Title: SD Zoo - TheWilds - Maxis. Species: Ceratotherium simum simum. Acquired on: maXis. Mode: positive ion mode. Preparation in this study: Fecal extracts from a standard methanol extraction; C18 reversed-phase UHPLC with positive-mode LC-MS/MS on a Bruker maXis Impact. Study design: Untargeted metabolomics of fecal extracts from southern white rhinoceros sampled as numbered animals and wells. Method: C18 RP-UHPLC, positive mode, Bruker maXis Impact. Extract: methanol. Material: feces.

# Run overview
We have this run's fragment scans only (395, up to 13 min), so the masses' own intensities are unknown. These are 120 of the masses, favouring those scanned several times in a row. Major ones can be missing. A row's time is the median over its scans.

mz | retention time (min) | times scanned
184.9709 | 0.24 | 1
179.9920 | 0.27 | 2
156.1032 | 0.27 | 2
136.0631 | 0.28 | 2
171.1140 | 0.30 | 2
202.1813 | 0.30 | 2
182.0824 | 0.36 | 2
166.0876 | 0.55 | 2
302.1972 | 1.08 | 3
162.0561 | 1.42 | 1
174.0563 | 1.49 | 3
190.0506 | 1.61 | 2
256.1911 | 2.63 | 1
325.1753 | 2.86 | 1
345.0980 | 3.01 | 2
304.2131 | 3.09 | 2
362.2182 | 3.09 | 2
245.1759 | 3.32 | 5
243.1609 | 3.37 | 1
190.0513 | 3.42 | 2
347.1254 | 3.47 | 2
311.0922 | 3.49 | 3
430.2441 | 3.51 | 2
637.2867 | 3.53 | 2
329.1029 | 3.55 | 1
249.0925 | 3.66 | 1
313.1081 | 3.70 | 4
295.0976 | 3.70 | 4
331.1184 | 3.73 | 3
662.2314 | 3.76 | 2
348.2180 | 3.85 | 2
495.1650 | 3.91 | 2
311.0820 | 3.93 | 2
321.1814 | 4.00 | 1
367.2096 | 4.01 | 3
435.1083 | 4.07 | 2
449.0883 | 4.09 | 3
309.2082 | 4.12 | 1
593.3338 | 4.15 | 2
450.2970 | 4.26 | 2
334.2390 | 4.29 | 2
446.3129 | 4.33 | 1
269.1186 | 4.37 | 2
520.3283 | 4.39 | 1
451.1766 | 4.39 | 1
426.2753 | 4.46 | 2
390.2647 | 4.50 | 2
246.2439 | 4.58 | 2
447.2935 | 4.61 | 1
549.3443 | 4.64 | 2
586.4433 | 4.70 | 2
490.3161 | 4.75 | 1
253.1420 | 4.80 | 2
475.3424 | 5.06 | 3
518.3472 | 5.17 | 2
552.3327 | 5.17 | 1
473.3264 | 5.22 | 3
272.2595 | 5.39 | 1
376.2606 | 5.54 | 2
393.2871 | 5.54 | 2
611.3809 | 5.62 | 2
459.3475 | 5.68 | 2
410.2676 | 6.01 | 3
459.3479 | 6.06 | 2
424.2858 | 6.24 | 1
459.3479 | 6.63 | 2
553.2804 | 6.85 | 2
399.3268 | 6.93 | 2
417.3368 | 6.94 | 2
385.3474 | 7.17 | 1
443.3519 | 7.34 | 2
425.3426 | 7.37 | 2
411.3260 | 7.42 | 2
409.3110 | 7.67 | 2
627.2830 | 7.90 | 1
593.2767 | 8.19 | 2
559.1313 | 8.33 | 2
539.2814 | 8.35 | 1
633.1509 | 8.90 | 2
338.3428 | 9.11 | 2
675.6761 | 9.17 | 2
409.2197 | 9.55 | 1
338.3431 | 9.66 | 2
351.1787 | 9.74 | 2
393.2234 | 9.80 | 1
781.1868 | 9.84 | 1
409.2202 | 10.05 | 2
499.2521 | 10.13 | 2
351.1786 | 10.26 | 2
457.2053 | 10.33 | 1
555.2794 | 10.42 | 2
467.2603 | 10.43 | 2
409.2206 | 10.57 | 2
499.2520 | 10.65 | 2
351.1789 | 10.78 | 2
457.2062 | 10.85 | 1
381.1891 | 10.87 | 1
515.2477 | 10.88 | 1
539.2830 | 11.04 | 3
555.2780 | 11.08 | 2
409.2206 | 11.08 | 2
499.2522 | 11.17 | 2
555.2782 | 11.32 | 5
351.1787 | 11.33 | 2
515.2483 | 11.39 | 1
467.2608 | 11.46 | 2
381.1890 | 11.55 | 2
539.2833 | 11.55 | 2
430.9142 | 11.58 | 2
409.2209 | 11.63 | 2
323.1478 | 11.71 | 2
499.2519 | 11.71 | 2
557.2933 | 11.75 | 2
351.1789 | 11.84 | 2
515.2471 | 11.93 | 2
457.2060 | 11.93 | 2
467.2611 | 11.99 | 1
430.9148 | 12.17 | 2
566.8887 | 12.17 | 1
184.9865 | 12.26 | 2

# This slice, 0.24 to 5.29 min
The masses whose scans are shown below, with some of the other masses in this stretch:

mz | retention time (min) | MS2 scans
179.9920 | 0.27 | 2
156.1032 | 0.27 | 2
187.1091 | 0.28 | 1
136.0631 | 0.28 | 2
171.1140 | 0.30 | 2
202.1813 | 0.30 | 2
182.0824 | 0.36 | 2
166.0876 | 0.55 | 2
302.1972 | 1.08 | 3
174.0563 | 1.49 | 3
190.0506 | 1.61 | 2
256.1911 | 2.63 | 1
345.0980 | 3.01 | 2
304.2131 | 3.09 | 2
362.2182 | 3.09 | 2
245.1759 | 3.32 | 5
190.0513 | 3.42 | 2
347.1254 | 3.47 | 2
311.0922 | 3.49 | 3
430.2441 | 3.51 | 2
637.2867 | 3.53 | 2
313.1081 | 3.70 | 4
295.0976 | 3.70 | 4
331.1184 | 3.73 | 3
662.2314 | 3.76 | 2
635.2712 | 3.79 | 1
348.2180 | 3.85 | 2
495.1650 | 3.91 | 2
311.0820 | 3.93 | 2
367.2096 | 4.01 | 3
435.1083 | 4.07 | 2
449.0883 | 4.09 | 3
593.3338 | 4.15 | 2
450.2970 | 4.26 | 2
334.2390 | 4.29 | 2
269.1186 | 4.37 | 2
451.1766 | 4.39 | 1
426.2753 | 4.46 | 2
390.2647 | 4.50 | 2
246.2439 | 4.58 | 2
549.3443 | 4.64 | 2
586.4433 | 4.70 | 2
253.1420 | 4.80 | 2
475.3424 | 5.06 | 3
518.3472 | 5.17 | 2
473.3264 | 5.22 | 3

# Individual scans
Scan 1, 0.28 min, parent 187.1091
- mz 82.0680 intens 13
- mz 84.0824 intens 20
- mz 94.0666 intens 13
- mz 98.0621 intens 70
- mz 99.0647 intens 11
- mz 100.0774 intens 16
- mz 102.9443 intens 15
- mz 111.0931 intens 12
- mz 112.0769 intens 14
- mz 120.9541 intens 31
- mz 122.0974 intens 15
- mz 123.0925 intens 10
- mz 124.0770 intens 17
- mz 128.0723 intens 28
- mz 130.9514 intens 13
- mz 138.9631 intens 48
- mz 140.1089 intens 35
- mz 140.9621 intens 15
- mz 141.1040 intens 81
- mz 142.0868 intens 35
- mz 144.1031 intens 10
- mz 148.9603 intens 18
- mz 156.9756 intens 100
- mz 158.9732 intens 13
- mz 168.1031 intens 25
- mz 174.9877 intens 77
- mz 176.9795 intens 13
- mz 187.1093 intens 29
Best ion formula, uncertain: C8H15N2O3+. This scan alone may not settle the call. Much of the strong signal is not assigned to this ion.

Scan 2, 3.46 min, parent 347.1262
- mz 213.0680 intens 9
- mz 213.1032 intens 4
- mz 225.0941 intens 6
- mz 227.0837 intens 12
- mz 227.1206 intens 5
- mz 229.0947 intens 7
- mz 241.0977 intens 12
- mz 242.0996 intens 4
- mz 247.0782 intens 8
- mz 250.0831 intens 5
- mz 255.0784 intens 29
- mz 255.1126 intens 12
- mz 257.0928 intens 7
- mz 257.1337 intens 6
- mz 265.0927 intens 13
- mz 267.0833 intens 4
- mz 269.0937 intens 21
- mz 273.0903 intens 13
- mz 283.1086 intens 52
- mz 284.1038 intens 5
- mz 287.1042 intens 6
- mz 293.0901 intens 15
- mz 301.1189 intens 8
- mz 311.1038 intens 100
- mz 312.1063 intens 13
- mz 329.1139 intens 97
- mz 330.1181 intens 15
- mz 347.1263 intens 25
Likely formula C17H18N2O6 ([M+H]+, ion C17H19N2O6+). (p = 0.87).
Structure candidates for C17H18N2O6 [M+H]+, most likely first:
- O=Cc1cc(CCC(=O)O)c(Cc2[nH]c(C=O)cc2CCC(=O)O)[nH]1 20%
- not listed 80%
Annotated peaks:
- 213.0680 = C12H9N2O2+
- 213.1032 = C13H13N2O+
- 225.0941 = C15H13O2+
- 227.0837 = C13H11N2O2+
- 227.1206 = C14H15N2O+
- 241.0977 = C14H13N2O2+
- 255.0784 = C14H11N2O3+ (loss of C3H8O3)
- 255.1126 = C15H15N2O2+ (loss of C2H4O4)
- 257.0928 = C14H13N2O3+ (loss of C3H6O3)
- 269.0937 = C15H13N2O3+ (loss of C2H6O3)
- 273.0903 = C14H13N2O4+ (loss of C3H6O2)
- 283.1086 = C16H15N2O3+ (loss of CH2O2 + H2O)
- 287.1042 = C15H15N2O4+ (loss of C2H4O2)
- 301.1189 = C16H17N2O4+ (loss of CH2O2)
- 311.1038 = C17H15N2O4+ (loss of 2 H2O)
- 329.1139 = C17H17N2O5+ (loss of H2O)
- 347.1263 = precursor

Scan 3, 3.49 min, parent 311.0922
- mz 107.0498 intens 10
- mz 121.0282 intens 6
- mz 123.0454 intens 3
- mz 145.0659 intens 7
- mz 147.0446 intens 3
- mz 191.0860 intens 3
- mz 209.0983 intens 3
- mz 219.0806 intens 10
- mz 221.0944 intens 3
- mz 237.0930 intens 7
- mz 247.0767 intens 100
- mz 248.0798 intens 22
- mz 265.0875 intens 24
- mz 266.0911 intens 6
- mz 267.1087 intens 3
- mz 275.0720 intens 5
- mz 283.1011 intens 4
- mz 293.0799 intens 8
Likely formula C18H14O5 ([M+H]+, ion C18H15O5+). (p = 0.86).
Annotated peaks:
- 107.0498 = C7H7O+
- 121.0282 = C7H5O2+
- 145.0659 = C10H9O+
- 219.0806 = C16H11O+ (loss of C2H4O4)
- 237.0930 = C16H13O2+ (loss of C2H2O3)
- 247.0767 = C17H11O2+ (loss of CH2O2 + H2O)
- 265.0875 = C17H13O3+ (loss of CH2O2)
- 275.0720 = C18H11O3+ (loss of 2 H2O)
- 293.0799 = C18H13O4+ (loss of H2O)

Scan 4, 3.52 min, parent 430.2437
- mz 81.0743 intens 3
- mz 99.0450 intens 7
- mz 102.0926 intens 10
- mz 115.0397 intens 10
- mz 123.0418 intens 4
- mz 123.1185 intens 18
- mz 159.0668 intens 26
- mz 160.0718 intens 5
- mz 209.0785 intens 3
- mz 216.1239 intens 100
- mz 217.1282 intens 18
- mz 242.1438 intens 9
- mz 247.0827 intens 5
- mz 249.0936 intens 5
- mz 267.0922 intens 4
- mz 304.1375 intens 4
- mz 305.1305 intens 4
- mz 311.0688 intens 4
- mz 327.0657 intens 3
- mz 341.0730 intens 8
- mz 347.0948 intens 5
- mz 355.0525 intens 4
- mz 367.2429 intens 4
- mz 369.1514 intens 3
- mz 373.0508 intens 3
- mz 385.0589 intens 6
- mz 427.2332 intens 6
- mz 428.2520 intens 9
[M+H]+ of C21H35NO8, probably COC(=O)CCC(=O)OCCN1C(C)(C)CC(OC(=O)CCC(=O)OC)CC1(C)C. (p = 0.75).
Structure candidates for C21H35NO8 [M+H]+, most likely first:
- COC(=O)CCC(=O)OCCN1C(C)(C)CC(OC(=O)CCC(=O)OC)CC1(C)C 75%
- not listed 25%
Annotated peaks:
- 99.0450 = C5H7O2+
- 102.0926 = C5H12NO+
- 115.0397 = C5H7O3+
- 123.1185 = C9H15+
- 159.0668 = C7H11O4+
- 216.1239 = C10H18NO4+
- 247.0827 = C10H15O7+

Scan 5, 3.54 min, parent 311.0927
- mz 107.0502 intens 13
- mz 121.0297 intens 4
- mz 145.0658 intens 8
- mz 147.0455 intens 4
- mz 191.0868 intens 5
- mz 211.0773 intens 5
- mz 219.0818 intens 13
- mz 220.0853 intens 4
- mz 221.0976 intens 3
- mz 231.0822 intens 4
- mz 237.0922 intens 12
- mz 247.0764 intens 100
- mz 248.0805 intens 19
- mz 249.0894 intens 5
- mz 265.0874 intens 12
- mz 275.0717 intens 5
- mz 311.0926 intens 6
Likely formula C18H14O5 ([M+H]+, ion C18H15O5+). (p = 0.88).
Annotated peaks:
- 107.0502 = C7H7O+
- 145.0658 = C10H9O+
- 191.0868 = C15H11+
- 211.0773 = C14H11O2+
- 219.0818 = C16H11O+ (loss of C2H4O4)
- 237.0922 = C16H13O2+ (loss of C2H2O3)
- 247.0764 = C17H11O2+ (loss of CH2O2 + H2O)
- 249.0894 = C17H13O2+ (loss of CH2O3)
- 265.0874 = C17H13O3+ (loss of CH2O2)
- 275.0717 = C18H11O3+ (loss of 2 H2O)
- 311.0926 = precursor

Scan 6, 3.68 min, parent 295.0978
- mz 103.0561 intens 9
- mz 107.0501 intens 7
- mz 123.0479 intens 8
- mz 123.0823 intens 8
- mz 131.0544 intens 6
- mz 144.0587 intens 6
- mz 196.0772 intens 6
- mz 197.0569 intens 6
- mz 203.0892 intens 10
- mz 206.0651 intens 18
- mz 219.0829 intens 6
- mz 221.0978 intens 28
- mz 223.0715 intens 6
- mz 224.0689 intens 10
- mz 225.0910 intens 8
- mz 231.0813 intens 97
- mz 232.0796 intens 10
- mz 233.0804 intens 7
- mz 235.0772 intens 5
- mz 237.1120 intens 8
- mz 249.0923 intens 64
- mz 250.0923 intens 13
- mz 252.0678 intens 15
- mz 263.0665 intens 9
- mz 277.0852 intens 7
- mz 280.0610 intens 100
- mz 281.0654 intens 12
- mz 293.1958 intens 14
Composition C18H15O4+; not identified further. This scan alone may not settle the call. Much of the strong signal is not assigned to this ion.

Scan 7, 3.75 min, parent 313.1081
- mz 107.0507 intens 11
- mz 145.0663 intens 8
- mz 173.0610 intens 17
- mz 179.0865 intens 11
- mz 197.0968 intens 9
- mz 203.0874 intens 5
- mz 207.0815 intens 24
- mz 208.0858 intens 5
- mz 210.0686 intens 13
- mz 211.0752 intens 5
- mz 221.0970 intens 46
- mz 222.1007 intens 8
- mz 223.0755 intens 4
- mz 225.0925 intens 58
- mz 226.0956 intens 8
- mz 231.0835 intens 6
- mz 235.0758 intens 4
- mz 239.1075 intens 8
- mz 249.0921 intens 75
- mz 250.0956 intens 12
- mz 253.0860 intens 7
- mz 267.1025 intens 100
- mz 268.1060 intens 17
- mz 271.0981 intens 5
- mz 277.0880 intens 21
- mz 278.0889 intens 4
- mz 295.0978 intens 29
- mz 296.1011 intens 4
Likely formula C18H16O5 ([M+H]+, ion C18H17O5+). (p = 0.90).
Annotated peaks:
- 107.0507 = C7H7O+
- 145.0663 = C10H9O+
- 173.0610 = C11H9O2+
- 179.0865 = C14H11+
- 197.0968 = C14H13O+
- 203.0874 = C16H11+
- 207.0815 = C15H11O+
- 211.0752 = C14H11O2+
- 221.0970 = C16H13O+ (loss of C2H4O4)
- 225.0925 = C15H13O2+ (loss of C3H4O3)
- 231.0835 = C17H11O+
- 239.1075 = C16H15O2+ (loss of C2H2O3)
- 249.0921 = C17H13O2+ (loss of CH2O2 + H2O)
- 253.0860 = C16H13O3+ (loss of C2H4O2)
- 267.1025 = C17H15O3+ (loss of CH2O2)
- 271.0981 = C16H15O4+ (loss of C2H2O)
- 277.0880 = C18H13O3+ (loss of 2 H2O)
- 295.0978 = C18H15O4+ (loss of H2O)

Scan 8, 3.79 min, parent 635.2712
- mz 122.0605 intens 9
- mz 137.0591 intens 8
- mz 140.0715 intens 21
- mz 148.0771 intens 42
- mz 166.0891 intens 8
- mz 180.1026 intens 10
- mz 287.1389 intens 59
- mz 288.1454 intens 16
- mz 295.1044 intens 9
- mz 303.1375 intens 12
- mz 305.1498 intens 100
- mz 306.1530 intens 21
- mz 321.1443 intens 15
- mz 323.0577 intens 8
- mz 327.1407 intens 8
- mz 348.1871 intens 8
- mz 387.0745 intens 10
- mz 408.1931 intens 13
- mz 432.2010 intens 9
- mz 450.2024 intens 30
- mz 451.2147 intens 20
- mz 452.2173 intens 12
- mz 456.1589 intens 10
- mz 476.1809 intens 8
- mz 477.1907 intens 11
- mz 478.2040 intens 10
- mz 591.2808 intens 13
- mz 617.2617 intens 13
Likely formula C33H38N4O9 ([M+H]+, ion C33H39N4O9+). (p = 0.90). Likely class: Tetrapyrroles and derivatives.
Annotated peaks:
- 122.0605 = C7H8NO+
- 137.0591 = C8H9O2+
- 140.0715 = C7H10NO2+
- 148.0771 = C9H10NO+
- 180.1026 = C10H14NO2+
- 288.1454 = C13H22NO6+
- 450.2024 = C25H28N3O5+
- 476.1809 = C26H26N3O6+
- 591.2808 = C32H39N4O7+ (loss of CO2)
- 617.2617 = C33H37N4O8+ (loss of H2O)

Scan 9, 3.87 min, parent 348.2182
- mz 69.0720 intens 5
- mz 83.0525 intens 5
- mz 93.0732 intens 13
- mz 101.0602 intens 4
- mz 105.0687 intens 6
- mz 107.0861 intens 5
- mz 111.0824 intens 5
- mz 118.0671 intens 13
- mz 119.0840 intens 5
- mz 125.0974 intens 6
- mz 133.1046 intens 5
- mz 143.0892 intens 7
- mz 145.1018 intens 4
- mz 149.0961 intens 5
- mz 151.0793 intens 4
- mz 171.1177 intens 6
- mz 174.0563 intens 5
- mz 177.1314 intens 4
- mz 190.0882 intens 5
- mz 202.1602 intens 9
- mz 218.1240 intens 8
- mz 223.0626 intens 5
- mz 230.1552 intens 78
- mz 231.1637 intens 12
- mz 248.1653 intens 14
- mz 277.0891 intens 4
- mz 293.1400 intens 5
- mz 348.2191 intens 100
Best ion formula, uncertain: C20H30NO4+. This scan alone may not settle the call. (p = 0.71).
Annotated peaks:
- 69.0720 = C5H9+
- 101.0602 = C5H9O2+
- 105.0687 = C8H9+
- 107.0861 = C8H11+
- 111.0824 = C7H11O+
- 118.0671 = C8H8N+
- 125.0974 = C8H13O+
- 145.1018 = C11H13+
- 149.0961 = C10H13O+
- 171.1177 = C13H15+
- 174.0563 = C10H8NO2+
- 190.0882 = C11H12NO2+
- 202.1602 = C14H20N+
- 230.1552 = C15H20NO+
- 248.1653 = C15H22NO2+
- 348.2191 = precursor

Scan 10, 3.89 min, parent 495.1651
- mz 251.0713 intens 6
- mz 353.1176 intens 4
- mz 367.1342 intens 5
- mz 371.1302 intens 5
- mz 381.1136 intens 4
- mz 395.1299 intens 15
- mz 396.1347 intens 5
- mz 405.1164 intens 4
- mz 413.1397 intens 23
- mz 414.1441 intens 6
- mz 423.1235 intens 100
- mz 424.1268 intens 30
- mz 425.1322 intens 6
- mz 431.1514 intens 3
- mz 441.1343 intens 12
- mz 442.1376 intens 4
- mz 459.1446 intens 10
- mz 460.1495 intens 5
Best ion formula, uncertain: C27H27O9+. (p = 0.52).
Annotated peaks:
- 251.0713 = C16H11O3+
- 367.1342 = C25H19O3+
- 371.1302 = C24H19O4+
- 395.1299 = C26H19O4+
- 413.1397 = C26H21O5+
- 423.1235 = C27H19O5+
- 441.1343 = C27H21O6+ (loss of 3 H2O)
- 459.1446 = C27H23O7+ (loss of 2 H2O)

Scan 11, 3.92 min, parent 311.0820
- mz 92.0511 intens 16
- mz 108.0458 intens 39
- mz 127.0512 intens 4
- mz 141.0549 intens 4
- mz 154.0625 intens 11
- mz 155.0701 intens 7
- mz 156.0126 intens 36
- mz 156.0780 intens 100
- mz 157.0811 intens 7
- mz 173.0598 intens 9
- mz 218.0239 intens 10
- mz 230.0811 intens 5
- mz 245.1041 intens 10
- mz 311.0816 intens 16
[M+H]+ of C12H14N4O4S, probably Sulfadimethoxine, COc1cc(NS(=O)(=O)c2ccc(N)cc2)nc(OC)n1. (p = 0.79). Likely class: Benzene and substituted derivatives.
Structure candidates for C12H14N4O4S [M+H]+, most likely first:
- Sulfadimethoxine, COc1cc(NS(=O)(=O)c2ccc(N)cc2)nc(OC)n1 79%
- sulphamoprine, COc1cc(OC)nc(NS(=O)(=O)c2ccc(N)cc2)n1 9%
- Sulfadoxine, COc1ncnc(NS(=O)(=O)c2ccc(N)cc2)c1OC 5%
- not listed 7%
Annotated peaks:
- 92.0511 = C6H6N+
- 108.0458 = C6H6NO+
- 127.0512 = C5H7N2O2+
- 141.0549 = C7H9O3+
- 154.0625 = C6H8N3O2+
- 155.0701 = C8H11O3+
- 156.0126 = C6H6NO2S+
- 156.0780 = C6H10N3O2+
- 218.0239 = C6H8N3O4S+ (loss of C6H7N)
- 245.1041 = C12H13N4O2+ (loss of H2O2S)
- 311.0816 = precursor

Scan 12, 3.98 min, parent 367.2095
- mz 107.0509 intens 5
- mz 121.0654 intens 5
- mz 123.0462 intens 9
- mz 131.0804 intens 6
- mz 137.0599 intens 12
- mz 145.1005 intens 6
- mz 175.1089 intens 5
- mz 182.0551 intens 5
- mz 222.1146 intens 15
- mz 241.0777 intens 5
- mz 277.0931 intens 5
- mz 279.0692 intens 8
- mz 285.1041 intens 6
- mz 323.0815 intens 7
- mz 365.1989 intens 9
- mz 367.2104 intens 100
Best ion formula, uncertain: C18H32NaO6+. This scan alone may not settle the call.

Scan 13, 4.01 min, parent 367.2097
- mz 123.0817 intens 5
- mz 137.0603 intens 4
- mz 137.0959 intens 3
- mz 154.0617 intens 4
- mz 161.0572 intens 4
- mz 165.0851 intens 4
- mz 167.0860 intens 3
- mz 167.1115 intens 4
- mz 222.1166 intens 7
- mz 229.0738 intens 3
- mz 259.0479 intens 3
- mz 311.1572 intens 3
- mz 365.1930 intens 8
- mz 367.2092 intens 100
Best ion formula, uncertain: C18H32NaO6+. This scan alone may not settle the call.

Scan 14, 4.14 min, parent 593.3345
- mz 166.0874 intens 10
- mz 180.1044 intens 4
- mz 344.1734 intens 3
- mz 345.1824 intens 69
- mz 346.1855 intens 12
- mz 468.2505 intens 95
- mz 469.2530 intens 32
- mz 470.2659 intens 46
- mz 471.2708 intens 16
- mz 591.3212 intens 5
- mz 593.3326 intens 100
[M+H]+ of C33H44N4O6; best candidate, uncertain: Urobilinogen, CCC1=C(C)C(Cc2[nH]c(Cc3[nH]c(CC4NC(=O)C(C)=C4CC)c(C)c3CCC(=O)O)c(CCC(=O)O)c2C)NC1=O. (p = 0.58). Likely class: Tetrapyrroles and derivatives.
Structure candidates for C33H44N4O6 [M+H]+, most likely first:
- Urobilinogen, CCC1=C(C)C(Cc2[nH]c(Cc3[nH]c(CC4NC(=O)C(C)=C4CC)c(C)c3CCC(=O)O)c(CCC(=O)O)c2C)NC1=O 58%
- CCC=C(C)C(Cc1[nH]c(C=C2N=C(CC3NC(=O)C(C)=C3CC)C(C)=C2CCC(=O)O)c(CCC(=O)O)c1C)NC=O 4%
- CCC1=C(C)C(Cc2[nH]c(Cc3[nH]c(CC4NC(=O)C(CC)=C4C)c(C)c3CCC(=O)O)c(CCC(=O)O)c2C)NC1=O 4%
- not listed 34%
Annotated peaks:
- 166.0874 = C9H12NO2+
- 180.1044 = C10H14NO2+
- 593.3326 = precursor

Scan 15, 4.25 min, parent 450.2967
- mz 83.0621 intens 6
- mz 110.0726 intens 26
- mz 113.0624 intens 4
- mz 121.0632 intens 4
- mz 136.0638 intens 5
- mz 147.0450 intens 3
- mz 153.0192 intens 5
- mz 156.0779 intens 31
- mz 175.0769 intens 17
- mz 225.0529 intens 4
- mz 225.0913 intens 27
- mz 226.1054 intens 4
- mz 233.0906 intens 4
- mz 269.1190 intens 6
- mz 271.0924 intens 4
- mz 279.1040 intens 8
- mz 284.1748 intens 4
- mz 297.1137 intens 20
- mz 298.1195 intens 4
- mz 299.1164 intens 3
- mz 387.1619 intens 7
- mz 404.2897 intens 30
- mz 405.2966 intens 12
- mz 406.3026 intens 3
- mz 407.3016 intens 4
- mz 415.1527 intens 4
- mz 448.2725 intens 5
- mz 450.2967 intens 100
Best ion formula, uncertain: C24H40N3O5+. This scan alone may not settle the call. (p = 0.82).
Annotated peaks:
- 83.0621 = C4H7N2+
- 110.0726 = C5H8N3+
- 147.0450 = C9H7O2+
- 153.0192 = C7H5O4+
- 156.0779 = C6H10N3O2+
- 175.0769 = C11H11O2+
- 225.0913 = C15H13O2+
- 233.0906 = C12H13N2O3+
- 404.2897 = C23H38N3O3+ (loss of CH2O2)
- 450.2967 = precursor

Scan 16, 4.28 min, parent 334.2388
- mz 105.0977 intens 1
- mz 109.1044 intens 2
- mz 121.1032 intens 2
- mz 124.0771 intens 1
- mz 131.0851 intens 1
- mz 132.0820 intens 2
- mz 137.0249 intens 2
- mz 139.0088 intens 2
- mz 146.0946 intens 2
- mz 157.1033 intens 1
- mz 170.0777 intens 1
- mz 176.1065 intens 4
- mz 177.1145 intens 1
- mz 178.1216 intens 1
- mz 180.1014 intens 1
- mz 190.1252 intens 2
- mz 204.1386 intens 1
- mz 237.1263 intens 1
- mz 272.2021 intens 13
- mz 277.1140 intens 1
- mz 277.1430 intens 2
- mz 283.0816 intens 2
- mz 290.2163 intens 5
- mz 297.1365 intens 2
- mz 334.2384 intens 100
Best ion formula, uncertain: C20H32NO3+. (p = 0.61).
Annotated peaks:
- 121.1032 = C9H13+
- 124.0771 = C7H10NO+
- 131.0851 = C10H11+
- 132.0820 = C9H10N+
- 137.0249 = C7H5O3+
- 157.1033 = C12H13+
- 176.1065 = C11H14NO+
- 178.1216 = C11H16NO+
- 180.1014 = C10H14NO2+
- 190.1252 = C12H16NO+
- 204.1386 = C13H18NO+
- 272.2021 = C18H26NO+ (loss of C2H6O2)
- 334.2384 = precursor

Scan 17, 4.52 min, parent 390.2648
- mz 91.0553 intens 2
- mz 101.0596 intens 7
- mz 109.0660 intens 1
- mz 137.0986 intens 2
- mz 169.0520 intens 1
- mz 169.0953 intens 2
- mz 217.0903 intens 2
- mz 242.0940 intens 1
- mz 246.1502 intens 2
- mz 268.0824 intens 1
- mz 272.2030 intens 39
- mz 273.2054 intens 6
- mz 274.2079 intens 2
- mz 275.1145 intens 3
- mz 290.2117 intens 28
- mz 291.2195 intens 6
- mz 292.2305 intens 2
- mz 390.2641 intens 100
Likely formula C23H35NO4 ([M+H]+, ion C23H36NO4+). (p = 0.79).
Annotated peaks:
- 91.0553 = C7H7+
- 101.0596 = C5H9O2+
- 246.1502 = C15H20NO2+
- 272.2030 = C18H26NO+
- 290.2117 = C18H28NO2+
- 292.2305 = C18H30NO2+ (loss of C5H6O2)
- 390.2641 = precursor

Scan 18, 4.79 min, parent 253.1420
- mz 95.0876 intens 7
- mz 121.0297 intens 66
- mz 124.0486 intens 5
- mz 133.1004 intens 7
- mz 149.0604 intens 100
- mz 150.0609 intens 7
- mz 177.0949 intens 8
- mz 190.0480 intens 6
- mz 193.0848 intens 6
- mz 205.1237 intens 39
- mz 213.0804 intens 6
Composition C12H22NaO4+; not identified further. This ion alone may not settle the call.

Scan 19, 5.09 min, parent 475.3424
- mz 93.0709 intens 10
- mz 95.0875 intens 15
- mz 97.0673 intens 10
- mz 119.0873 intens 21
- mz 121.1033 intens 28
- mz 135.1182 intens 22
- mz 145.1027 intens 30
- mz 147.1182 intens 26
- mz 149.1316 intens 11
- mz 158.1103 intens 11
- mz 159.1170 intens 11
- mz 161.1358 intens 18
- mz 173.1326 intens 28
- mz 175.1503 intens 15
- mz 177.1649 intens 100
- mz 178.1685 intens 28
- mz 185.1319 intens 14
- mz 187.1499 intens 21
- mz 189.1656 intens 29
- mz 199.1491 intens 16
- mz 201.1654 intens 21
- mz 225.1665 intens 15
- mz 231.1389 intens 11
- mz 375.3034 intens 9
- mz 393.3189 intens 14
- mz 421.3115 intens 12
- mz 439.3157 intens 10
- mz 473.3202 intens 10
Likely formula C29H46O5 ([M+H]+, ion C29H47O5+). (p = 0.90).
Annotated peaks:
- 93.0709 = C7H9+
- 95.0875 = C7H11+
- 119.0873 = C9H11+
- 121.1033 = C9H13+
- 135.1182 = C10H15+
- 145.1027 = C11H13+
- 147.1182 = C11H15+
- 149.1316 = C11H17+
- 159.1170 = C12H15+
- 173.1326 = C13H17+
- 175.1503 = C13H19+
- 177.1649 = C13H21+
- 185.1319 = C14H17+
- 187.1499 = C14H19+
- 189.1656 = C14H21+
- 199.1491 = C15H19+
- 201.1654 = C15H21+
- 225.1665 = C17H21+
- 231.1389 = C15H19O2+
- 375.3034 = C28H39+
- 393.3189 = C28H41O+
- 421.3115 = C29H41O2+ (loss of 3 H2O)

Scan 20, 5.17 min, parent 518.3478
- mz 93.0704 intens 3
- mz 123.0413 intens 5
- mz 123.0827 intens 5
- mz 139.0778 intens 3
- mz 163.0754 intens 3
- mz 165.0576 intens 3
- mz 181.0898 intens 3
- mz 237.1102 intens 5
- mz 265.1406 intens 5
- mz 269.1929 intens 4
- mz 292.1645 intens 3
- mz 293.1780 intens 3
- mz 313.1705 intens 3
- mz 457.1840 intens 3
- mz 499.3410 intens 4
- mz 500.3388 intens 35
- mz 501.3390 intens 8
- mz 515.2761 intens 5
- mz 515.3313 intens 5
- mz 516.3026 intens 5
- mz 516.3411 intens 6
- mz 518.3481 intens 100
Best ion formula, uncertain: C30H48NO6+. This scan alone may not settle the call. (p = 0.75).
Annotated peaks:
- 93.0704 = C7H9+
- 123.0827 = C8H11O+
- 139.0778 = C8H11O2+
- 163.0754 = C10H11O2+
- 269.1929 = C19H25O+
- 293.1780 = C17H25O4+
- 500.3388 = C30H46NO5+ (loss of H2O)
- 518.3481 = precursor

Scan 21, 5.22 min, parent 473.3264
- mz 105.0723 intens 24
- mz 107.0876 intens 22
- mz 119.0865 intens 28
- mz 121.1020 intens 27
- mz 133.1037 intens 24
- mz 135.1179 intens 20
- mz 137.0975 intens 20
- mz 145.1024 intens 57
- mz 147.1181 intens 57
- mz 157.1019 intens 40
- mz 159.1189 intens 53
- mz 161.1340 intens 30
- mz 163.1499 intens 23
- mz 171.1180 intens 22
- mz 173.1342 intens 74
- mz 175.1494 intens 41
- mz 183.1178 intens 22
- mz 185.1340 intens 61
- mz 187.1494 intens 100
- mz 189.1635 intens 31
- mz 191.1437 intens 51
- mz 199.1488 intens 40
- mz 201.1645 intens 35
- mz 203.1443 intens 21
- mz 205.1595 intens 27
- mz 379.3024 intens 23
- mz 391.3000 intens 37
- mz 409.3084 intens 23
Likely formula C29H44O5 ([M+H]+, ion C29H45O5+). (p = 0.82).
Annotated peaks:
- 107.0876 = C8H11+
- 119.0865 = C9H11+
- 121.1020 = C9H13+
- 135.1179 = C10H15+
- 137.0975 = C9H13O+
- 145.1024 = C11H13+
- 147.1181 = C11H15+
- 157.1019 = C12H13+
- 159.1189 = C12H15+
- 161.1340 = C12H17+
- 163.1499 = C12H19+
- 171.1180 = C13H15+
- 173.1342 = C13H17+
- 175.1494 = C13H19+
- 183.1178 = C14H15+
- 185.1340 = C14H17+
- 187.1494 = C14H19+
- 189.1635 = C14H21+
- 191.1437 = C13H19O+
- 199.1488 = C15H19+
- 201.1645 = C15H21+
- 203.1443 = C14H19O+
- 205.1595 = C14H21O+
- 379.3024 = C27H39O+ (loss of C2H6O4)
- 391.3000 = C28H39O+
- 409.3084 = C28H41O2+ (loss of CH2O2 + H2O)

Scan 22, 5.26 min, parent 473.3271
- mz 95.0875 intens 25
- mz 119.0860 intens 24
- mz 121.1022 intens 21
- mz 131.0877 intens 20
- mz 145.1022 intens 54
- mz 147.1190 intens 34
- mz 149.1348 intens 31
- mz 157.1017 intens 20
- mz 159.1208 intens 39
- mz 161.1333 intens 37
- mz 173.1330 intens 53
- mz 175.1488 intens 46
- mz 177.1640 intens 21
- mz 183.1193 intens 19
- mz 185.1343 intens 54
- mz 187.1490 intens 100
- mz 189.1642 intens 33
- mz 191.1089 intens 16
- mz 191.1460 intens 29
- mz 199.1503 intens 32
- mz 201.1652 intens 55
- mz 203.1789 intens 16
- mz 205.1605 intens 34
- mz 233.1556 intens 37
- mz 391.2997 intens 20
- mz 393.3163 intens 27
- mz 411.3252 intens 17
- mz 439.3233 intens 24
Likely formula C29H44O5 ([M+H]+, ion C29H45O5+). (p = 0.83).
Annotated peaks:
- 95.0875 = C7H11+
- 119.0860 = C9H11+
- 121.1022 = C9H13+
- 131.0877 = C10H11+
- 145.1022 = C11H13+
- 147.1190 = C11H15+
- 149.1348 = C11H17+
- 157.1017 = C12H13+
- 161.1333 = C12H17+
- 173.1330 = C13H17+
- 175.1488 = C13H19+
- 177.1640 = C13H21+
- 183.1193 = C14H15+
- 185.1343 = C14H17+
- 187.1490 = C14H19+
- 189.1642 = C14H21+
- 191.1089 = C12H15O2+
- 191.1460 = C13H19O+
- 199.1503 = C15H19+
- 201.1652 = C15H21+
- 203.1789 = C15H23+
- 205.1605 = C14H21O+
- 233.1556 = C15H21O2+
- 391.2997 = C28H39O+
- 393.3163 = C28H41O+ (loss of CH4O4)
- 411.3252 = C28H43O2+ (loss of CH2O3)

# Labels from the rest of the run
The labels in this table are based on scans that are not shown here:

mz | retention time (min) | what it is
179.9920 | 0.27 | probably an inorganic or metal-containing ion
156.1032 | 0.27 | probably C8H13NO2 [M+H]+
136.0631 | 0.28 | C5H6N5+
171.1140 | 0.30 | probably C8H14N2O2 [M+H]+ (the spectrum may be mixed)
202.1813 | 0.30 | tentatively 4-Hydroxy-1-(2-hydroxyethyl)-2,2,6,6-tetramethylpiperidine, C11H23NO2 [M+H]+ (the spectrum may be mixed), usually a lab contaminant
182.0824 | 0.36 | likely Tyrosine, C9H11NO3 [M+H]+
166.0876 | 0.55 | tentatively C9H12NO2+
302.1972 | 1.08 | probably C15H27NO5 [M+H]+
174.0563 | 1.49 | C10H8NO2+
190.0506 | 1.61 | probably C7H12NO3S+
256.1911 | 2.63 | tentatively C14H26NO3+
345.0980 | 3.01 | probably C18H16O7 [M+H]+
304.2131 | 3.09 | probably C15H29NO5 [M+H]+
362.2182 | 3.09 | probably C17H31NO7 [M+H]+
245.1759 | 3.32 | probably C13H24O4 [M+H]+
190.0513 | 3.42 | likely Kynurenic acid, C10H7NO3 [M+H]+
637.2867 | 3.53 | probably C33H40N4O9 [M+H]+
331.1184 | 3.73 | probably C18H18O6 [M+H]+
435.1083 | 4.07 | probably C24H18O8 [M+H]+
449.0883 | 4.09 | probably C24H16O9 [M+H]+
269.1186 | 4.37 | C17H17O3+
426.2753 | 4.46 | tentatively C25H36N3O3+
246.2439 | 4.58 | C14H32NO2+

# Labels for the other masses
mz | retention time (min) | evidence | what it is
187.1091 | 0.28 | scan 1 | tentatively C8H15N2O3+ (the spectrum may be mixed)
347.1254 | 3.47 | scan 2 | probably C17H18N2O6 [M+H]+
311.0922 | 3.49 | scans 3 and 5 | probably C18H14O5 [M+H]+
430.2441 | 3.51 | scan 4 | likely COC(=O)CCC(=O)OCCN1C(C)(C)CC(OC(=O)CCC(=O)OC)CC1(C)C, C21H35NO8 [M+H]+, usually a lab contaminant
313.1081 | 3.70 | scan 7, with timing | probably [M+H-H2O]+ of the molecule that gives 331.1184 (C18H18O6)
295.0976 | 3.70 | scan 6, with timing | probably [M+H-2H2O]+ of the molecule that gives 331.1184 (C18H18O6)
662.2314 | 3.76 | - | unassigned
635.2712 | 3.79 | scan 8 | probably C33H38N4O9 [M+H]+
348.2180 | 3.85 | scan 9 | tentatively C20H30NO4+
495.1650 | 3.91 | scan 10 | tentatively C27H27O9+
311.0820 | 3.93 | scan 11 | likely Sulfadimethoxine, C12H14N4O4S [M+H]+, often an added standard
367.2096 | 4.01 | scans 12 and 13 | tentatively C18H32NaO6+
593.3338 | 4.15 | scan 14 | tentatively Urobilinogen, C33H44N4O6 [M+H]+
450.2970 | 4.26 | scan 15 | tentatively C24H40N3O5+
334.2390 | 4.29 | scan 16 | tentatively C20H32NO3+
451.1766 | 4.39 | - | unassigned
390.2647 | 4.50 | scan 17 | probably C23H35NO4 [M+H]+
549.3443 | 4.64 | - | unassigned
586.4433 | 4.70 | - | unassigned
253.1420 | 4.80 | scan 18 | probably C12H22NaO4+
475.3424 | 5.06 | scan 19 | probably C29H46O5 [M+H]+
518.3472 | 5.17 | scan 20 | tentatively C30H48NO6+
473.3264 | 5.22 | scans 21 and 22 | probably C29H44O5 [M+H]+

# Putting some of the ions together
- At 3.73 min, 3 masses probably come from one molecule, C18H18O6: 331.1184 [M+H]+, 313.1081 [M+H-H2O]+ and 295.0976 [M+H-2H2O]+.